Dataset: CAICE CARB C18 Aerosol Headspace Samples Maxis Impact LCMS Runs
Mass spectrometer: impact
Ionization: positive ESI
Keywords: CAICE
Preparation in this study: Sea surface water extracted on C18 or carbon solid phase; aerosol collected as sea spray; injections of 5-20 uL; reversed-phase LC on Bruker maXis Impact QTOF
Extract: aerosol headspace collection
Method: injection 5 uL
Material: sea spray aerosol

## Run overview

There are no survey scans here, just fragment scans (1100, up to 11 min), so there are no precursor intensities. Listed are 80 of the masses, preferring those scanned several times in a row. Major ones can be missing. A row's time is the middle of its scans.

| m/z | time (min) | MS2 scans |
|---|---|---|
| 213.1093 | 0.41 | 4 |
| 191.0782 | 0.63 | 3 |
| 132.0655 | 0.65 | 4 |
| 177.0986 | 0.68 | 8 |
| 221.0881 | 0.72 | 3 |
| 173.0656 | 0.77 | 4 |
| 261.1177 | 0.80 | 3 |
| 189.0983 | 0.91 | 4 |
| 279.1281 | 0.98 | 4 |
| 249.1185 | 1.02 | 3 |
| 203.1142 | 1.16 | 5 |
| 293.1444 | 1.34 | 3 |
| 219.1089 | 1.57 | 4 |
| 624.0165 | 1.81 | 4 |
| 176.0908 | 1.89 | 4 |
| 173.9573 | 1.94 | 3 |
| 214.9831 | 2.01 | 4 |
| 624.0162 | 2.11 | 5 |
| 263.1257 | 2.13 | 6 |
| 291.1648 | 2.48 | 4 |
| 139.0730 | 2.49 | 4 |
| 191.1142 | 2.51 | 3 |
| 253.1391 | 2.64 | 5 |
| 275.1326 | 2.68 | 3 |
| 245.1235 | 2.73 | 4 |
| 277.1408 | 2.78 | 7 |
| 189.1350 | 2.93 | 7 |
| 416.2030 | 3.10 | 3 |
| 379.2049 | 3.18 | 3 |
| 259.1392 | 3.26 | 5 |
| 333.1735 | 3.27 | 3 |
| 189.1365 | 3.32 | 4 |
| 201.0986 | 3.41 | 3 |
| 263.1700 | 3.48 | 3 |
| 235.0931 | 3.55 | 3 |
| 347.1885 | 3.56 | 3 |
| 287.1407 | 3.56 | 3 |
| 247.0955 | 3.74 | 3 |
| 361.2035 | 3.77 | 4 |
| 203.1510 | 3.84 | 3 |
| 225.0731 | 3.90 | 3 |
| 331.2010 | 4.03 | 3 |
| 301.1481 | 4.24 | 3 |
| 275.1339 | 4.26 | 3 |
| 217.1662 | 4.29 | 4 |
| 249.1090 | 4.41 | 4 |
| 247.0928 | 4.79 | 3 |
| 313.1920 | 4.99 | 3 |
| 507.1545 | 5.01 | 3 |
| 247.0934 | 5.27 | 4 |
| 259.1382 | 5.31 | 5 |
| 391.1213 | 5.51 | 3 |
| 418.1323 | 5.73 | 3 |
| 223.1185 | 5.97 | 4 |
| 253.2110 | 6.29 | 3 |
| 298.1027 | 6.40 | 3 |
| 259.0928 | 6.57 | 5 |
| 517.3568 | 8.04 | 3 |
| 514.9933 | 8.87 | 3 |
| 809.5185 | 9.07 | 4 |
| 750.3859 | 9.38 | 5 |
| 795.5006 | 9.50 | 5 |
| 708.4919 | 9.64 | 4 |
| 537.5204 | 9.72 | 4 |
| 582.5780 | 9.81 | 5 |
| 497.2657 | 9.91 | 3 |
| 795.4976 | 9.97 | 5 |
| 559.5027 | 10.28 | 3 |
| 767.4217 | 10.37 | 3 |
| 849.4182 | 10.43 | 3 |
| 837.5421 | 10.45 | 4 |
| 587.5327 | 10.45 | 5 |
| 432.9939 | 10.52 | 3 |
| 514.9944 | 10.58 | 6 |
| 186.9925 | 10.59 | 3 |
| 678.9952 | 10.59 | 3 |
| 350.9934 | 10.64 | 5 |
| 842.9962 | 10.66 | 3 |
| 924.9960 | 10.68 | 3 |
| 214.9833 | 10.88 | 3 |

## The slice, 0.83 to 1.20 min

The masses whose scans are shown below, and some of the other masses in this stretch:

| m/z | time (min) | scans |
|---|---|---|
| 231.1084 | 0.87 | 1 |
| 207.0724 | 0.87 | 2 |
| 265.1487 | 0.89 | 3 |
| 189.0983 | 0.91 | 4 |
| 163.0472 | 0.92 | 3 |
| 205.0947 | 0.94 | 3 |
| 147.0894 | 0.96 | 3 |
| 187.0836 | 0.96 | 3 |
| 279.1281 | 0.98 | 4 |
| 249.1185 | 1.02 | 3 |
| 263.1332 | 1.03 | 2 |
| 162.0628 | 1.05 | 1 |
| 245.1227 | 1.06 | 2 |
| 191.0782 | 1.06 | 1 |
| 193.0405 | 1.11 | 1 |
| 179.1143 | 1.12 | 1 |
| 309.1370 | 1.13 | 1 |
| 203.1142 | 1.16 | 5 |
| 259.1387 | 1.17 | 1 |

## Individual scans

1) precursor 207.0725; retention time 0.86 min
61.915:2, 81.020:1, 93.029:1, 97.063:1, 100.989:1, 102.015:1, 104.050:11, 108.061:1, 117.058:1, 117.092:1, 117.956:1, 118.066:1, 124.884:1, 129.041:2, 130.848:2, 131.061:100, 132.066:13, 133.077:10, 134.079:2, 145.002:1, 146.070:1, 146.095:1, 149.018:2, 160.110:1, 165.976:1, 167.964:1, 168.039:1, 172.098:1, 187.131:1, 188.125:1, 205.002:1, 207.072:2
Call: Likely formula C10H10N2O3 ([M+H]+, ion C10H11N2O3+).
Peak formulas, by exact mass: 104.050: C7H6N+; 133.077: C8H9N2+ (C2H2O3 lost)
Ranked candidates for C10H10N2O3 [M+H]+: 2-(1H-benzimidazol-2-ylmethoxy)acetic acid, O=C(O)COCc1nc2ccccc2[nH]1: 0.27; not listed: 0.73

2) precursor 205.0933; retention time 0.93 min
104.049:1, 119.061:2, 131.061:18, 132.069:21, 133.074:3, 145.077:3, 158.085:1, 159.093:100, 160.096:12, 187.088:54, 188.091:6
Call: Likely formula C11H12N2O2 ([M+H]+, ion C11H13N2O2+).
Peak formulas, by exact mass: 159.093: C10H11N2+ (CH2O2 lost); 187.088: C11H11N2O+ (H2O lost)
Ranked candidates for C11H12N2O2 [M+H]+: 4-(1H-benzimidazol-2-yl)butanoic acid, O=C(O)CCCc1nc2ccccc2[nH]1: 0.24; 4-(1H-pyrrolo[3,2-c]pyridin-4-yl)butanoic acid, O=C(O)CCCc1nccc2[nH]ccc12: 0.04; not listed: 0.72

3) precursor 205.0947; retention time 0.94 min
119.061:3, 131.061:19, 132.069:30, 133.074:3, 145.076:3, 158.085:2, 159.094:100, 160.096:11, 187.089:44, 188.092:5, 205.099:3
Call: Likely formula C11H12N2O2 ([M+H]+, ion C11H13N2O2+). Much of the strong signal is not assigned to this ion.

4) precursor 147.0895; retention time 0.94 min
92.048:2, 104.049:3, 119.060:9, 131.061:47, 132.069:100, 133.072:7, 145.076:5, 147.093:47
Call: [M+H]+ of C9H10N2; best candidate, uncertain: 2-Ethylbenzimidazole, CCc1nc2ccccc2[nH]1.
Peak formulas, by exact mass: 119.060: C7H7N2+ (C2H4 lost); 147.093: C9H11N2+ precursor
Ranked candidates for C9H10N2 [M+H]+: 2-Ethylbenzimidazole, CCc1nc2ccccc2[nH]1: 0.64; not listed: 0.36

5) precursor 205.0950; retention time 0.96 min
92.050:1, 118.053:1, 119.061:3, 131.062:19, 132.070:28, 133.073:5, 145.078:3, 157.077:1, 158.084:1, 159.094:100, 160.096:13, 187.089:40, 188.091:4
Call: The ion is C11H13N2O2+. This scan alone may not settle the call. Much of the strong signal is not assigned to this ion.

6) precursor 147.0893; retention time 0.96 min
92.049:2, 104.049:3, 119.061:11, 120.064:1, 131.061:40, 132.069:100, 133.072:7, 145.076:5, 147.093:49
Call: [M+H]+ of C9H10N2; best candidate, uncertain: 2-Ethylbenzimidazole, CCc1nc2ccccc2[nH]1. This scan alone may not settle the call.
Peak formulas, by exact mass: 119.061: C7H7N2+ (C2H4 lost); 147.093: C9H11N2+ precursor
Ranked candidates for C9H10N2 [M+H]+: 2-Ethylbenzimidazole, CCc1nc2ccccc2[nH]1: 0.55; not listed: 0.45

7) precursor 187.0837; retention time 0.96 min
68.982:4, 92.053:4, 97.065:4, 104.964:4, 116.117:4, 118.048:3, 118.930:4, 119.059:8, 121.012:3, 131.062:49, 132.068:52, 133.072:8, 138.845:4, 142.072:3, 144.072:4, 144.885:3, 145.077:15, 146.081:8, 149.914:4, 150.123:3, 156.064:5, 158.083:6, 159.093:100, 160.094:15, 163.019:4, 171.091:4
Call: Comes out with scan 2, and together they fit one molecule, C11H12N2O2, as [M+H]+ there and [M+H-H2O]+ here. From this scan alone: Ranked ion formulas (unconfirmed): C11H11N2O+ 0.43. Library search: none.

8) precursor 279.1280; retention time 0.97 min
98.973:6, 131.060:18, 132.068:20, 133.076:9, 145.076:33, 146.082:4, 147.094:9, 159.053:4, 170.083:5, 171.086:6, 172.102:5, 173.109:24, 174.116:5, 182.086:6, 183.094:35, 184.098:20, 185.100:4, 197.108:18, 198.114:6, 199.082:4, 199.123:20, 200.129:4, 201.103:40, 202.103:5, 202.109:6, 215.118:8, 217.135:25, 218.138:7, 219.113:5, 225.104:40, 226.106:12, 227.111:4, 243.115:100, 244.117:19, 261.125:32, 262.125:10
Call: Reads as calcium adduct ion (CaC9H25N3O2S+).

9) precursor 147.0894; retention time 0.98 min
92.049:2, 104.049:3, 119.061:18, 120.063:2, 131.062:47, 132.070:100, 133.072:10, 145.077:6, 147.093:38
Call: [M+H]+ of C9H10N2; best candidate, uncertain: 2-Ethylbenzimidazole, CCc1nc2ccccc2[nH]1. This scan alone may not settle the call.
Peak formulas, by exact mass: 119.061: C7H7N2+ (C2H4 lost); 147.093: C9H11N2+ precursor
Ranked candidates for C9H10N2 [M+H]+: 2-Ethylbenzimidazole, CCc1nc2ccccc2[nH]1: 0.54; not listed: 0.46

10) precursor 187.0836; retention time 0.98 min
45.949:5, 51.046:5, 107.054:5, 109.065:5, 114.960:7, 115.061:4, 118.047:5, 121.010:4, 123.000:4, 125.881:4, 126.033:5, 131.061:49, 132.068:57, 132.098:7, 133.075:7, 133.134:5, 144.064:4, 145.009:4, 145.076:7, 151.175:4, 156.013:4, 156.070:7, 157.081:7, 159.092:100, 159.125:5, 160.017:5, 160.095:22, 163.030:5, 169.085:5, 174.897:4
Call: Comes out with scan 2, and the two masses fit one molecule, C11H12N2O2, as [M+H]+ there and [M+H-H2O]+ here. So this ion is probably C11H11N2O+.
Peak formulas, by exact mass: 109.065: C7H9O+ (C4H2N2 lost); 133.075: C8H9N2+ (C3H2O lost); 159.092: C10H11N2+ (CO lost)

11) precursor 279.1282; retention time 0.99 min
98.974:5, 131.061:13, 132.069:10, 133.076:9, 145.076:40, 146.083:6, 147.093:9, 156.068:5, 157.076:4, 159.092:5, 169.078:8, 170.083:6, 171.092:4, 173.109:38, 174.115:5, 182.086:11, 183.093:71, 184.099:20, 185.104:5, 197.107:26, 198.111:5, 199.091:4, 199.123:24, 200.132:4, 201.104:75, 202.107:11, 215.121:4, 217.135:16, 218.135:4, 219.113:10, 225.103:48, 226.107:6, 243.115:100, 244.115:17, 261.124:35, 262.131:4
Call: Reads as calcium adduct ion (CaC9H25N3O2S+).

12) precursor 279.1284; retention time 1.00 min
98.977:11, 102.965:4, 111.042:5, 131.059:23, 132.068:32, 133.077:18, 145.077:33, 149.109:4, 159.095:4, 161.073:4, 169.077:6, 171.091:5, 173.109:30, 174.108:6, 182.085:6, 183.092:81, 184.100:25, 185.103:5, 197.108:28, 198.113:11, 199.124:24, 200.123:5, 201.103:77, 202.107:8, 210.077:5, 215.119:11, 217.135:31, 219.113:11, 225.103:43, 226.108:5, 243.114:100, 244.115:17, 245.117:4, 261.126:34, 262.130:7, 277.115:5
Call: Reads as calcium adduct ion (CaC9H25N3O2S+).

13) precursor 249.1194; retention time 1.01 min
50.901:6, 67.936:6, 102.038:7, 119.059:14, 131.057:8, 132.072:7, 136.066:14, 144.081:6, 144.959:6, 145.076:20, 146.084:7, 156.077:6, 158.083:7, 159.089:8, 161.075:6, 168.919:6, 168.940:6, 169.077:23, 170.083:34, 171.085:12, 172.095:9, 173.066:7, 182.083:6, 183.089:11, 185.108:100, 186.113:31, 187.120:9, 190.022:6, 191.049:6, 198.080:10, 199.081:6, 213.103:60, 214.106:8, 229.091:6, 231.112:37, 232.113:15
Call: Precursor loses H2O to 231.112. Ranked ion formulas (unconfirmed): C13H17N2O3+ 0.52. Top candidate: [M+H]+ of C13H16N2O3. If C13H17N2O3+: assigned ions: 231.112 C13H15N2O2+, 213.103 C13H13N2O+, 185.108 C12H13N2+, 170.083 C8H12NO3+, 169.077 C11H9N2+, 144.081 C10H10N+. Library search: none.

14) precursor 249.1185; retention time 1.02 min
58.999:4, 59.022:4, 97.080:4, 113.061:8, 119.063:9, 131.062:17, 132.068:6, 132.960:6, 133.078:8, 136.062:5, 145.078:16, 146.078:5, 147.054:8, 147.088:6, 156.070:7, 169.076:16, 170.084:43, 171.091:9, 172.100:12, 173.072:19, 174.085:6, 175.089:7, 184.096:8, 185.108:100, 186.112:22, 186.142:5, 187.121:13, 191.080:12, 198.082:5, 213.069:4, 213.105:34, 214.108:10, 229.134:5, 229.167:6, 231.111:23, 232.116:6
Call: Precursor loses H2O to 231.111. Low-mass fragments fit 174.085 C6H12N3O3+. No formula scored well. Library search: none.

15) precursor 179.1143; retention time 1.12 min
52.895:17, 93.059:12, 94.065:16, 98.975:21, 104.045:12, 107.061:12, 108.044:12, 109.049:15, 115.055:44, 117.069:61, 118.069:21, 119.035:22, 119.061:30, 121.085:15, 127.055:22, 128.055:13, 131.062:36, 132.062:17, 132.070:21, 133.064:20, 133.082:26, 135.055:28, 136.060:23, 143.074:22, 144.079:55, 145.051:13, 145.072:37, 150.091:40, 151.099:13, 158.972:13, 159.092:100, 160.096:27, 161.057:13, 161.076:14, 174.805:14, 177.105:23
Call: Precursor loses H2O + NH3 to 144.079. Low-mass fragments fit 121.085 C5H13O3+. No formula scored well. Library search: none.

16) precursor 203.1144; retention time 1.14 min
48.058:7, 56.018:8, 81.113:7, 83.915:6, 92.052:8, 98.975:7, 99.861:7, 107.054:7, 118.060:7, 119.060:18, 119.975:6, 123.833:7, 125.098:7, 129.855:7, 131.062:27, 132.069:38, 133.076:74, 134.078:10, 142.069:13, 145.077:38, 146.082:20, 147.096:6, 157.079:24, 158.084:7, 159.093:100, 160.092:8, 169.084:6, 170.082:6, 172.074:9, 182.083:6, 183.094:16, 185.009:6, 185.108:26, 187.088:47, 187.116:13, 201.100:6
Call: Likely formula C12H14N2O ([M+H]+, ion C12H15N2O+). This scan alone may not settle the call.
Peak formulas, by exact mass: 119.060: C7H7N2+ (C5H8O lost); 125.098: C8H13O+ (C4H2N2 lost); 133.076: C8H9N2+ (C4H6O lost); 159.093: C10H11N2+ (C2H4O lost); 172.074: C11H10NO+ (CH5N lost); 185.108: C12H13N2+ (H2O lost); 187.088: C11H11N2O+ (CH4 lost)

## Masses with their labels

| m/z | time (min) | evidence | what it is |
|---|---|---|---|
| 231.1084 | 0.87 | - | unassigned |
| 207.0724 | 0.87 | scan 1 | probably C10H10N2O3 [M+H]+ |
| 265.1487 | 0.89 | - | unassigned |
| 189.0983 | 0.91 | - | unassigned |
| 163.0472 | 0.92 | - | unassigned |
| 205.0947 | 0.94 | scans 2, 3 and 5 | probably C11H12N2O2 [M+H]+ |
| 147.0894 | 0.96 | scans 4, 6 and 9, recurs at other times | tentatively 2-Ethylbenzimidazole, C9H10N2 [M+H]+ (perhaps background, or a peak's tail) |
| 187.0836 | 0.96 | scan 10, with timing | probably [M+H-H2O]+ of the molecule that gives 205.0947 (C11H12N2O2) |
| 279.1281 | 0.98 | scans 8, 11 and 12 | probably a calcium adduct ion |
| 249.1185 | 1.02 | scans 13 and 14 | unassigned |
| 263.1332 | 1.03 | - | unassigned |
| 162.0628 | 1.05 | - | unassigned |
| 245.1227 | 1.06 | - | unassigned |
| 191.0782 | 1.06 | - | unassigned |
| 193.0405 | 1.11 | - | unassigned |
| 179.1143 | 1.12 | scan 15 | unassigned |
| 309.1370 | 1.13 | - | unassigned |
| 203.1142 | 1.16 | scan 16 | probably C12H14N2O [M+H]+ |
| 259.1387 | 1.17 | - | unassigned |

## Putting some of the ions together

- At 0.94 min, 2 masses probably come from one molecule, C11H12N2O2: 205.0947 [M+H]+ and 187.0836 [M+H-H2O]+.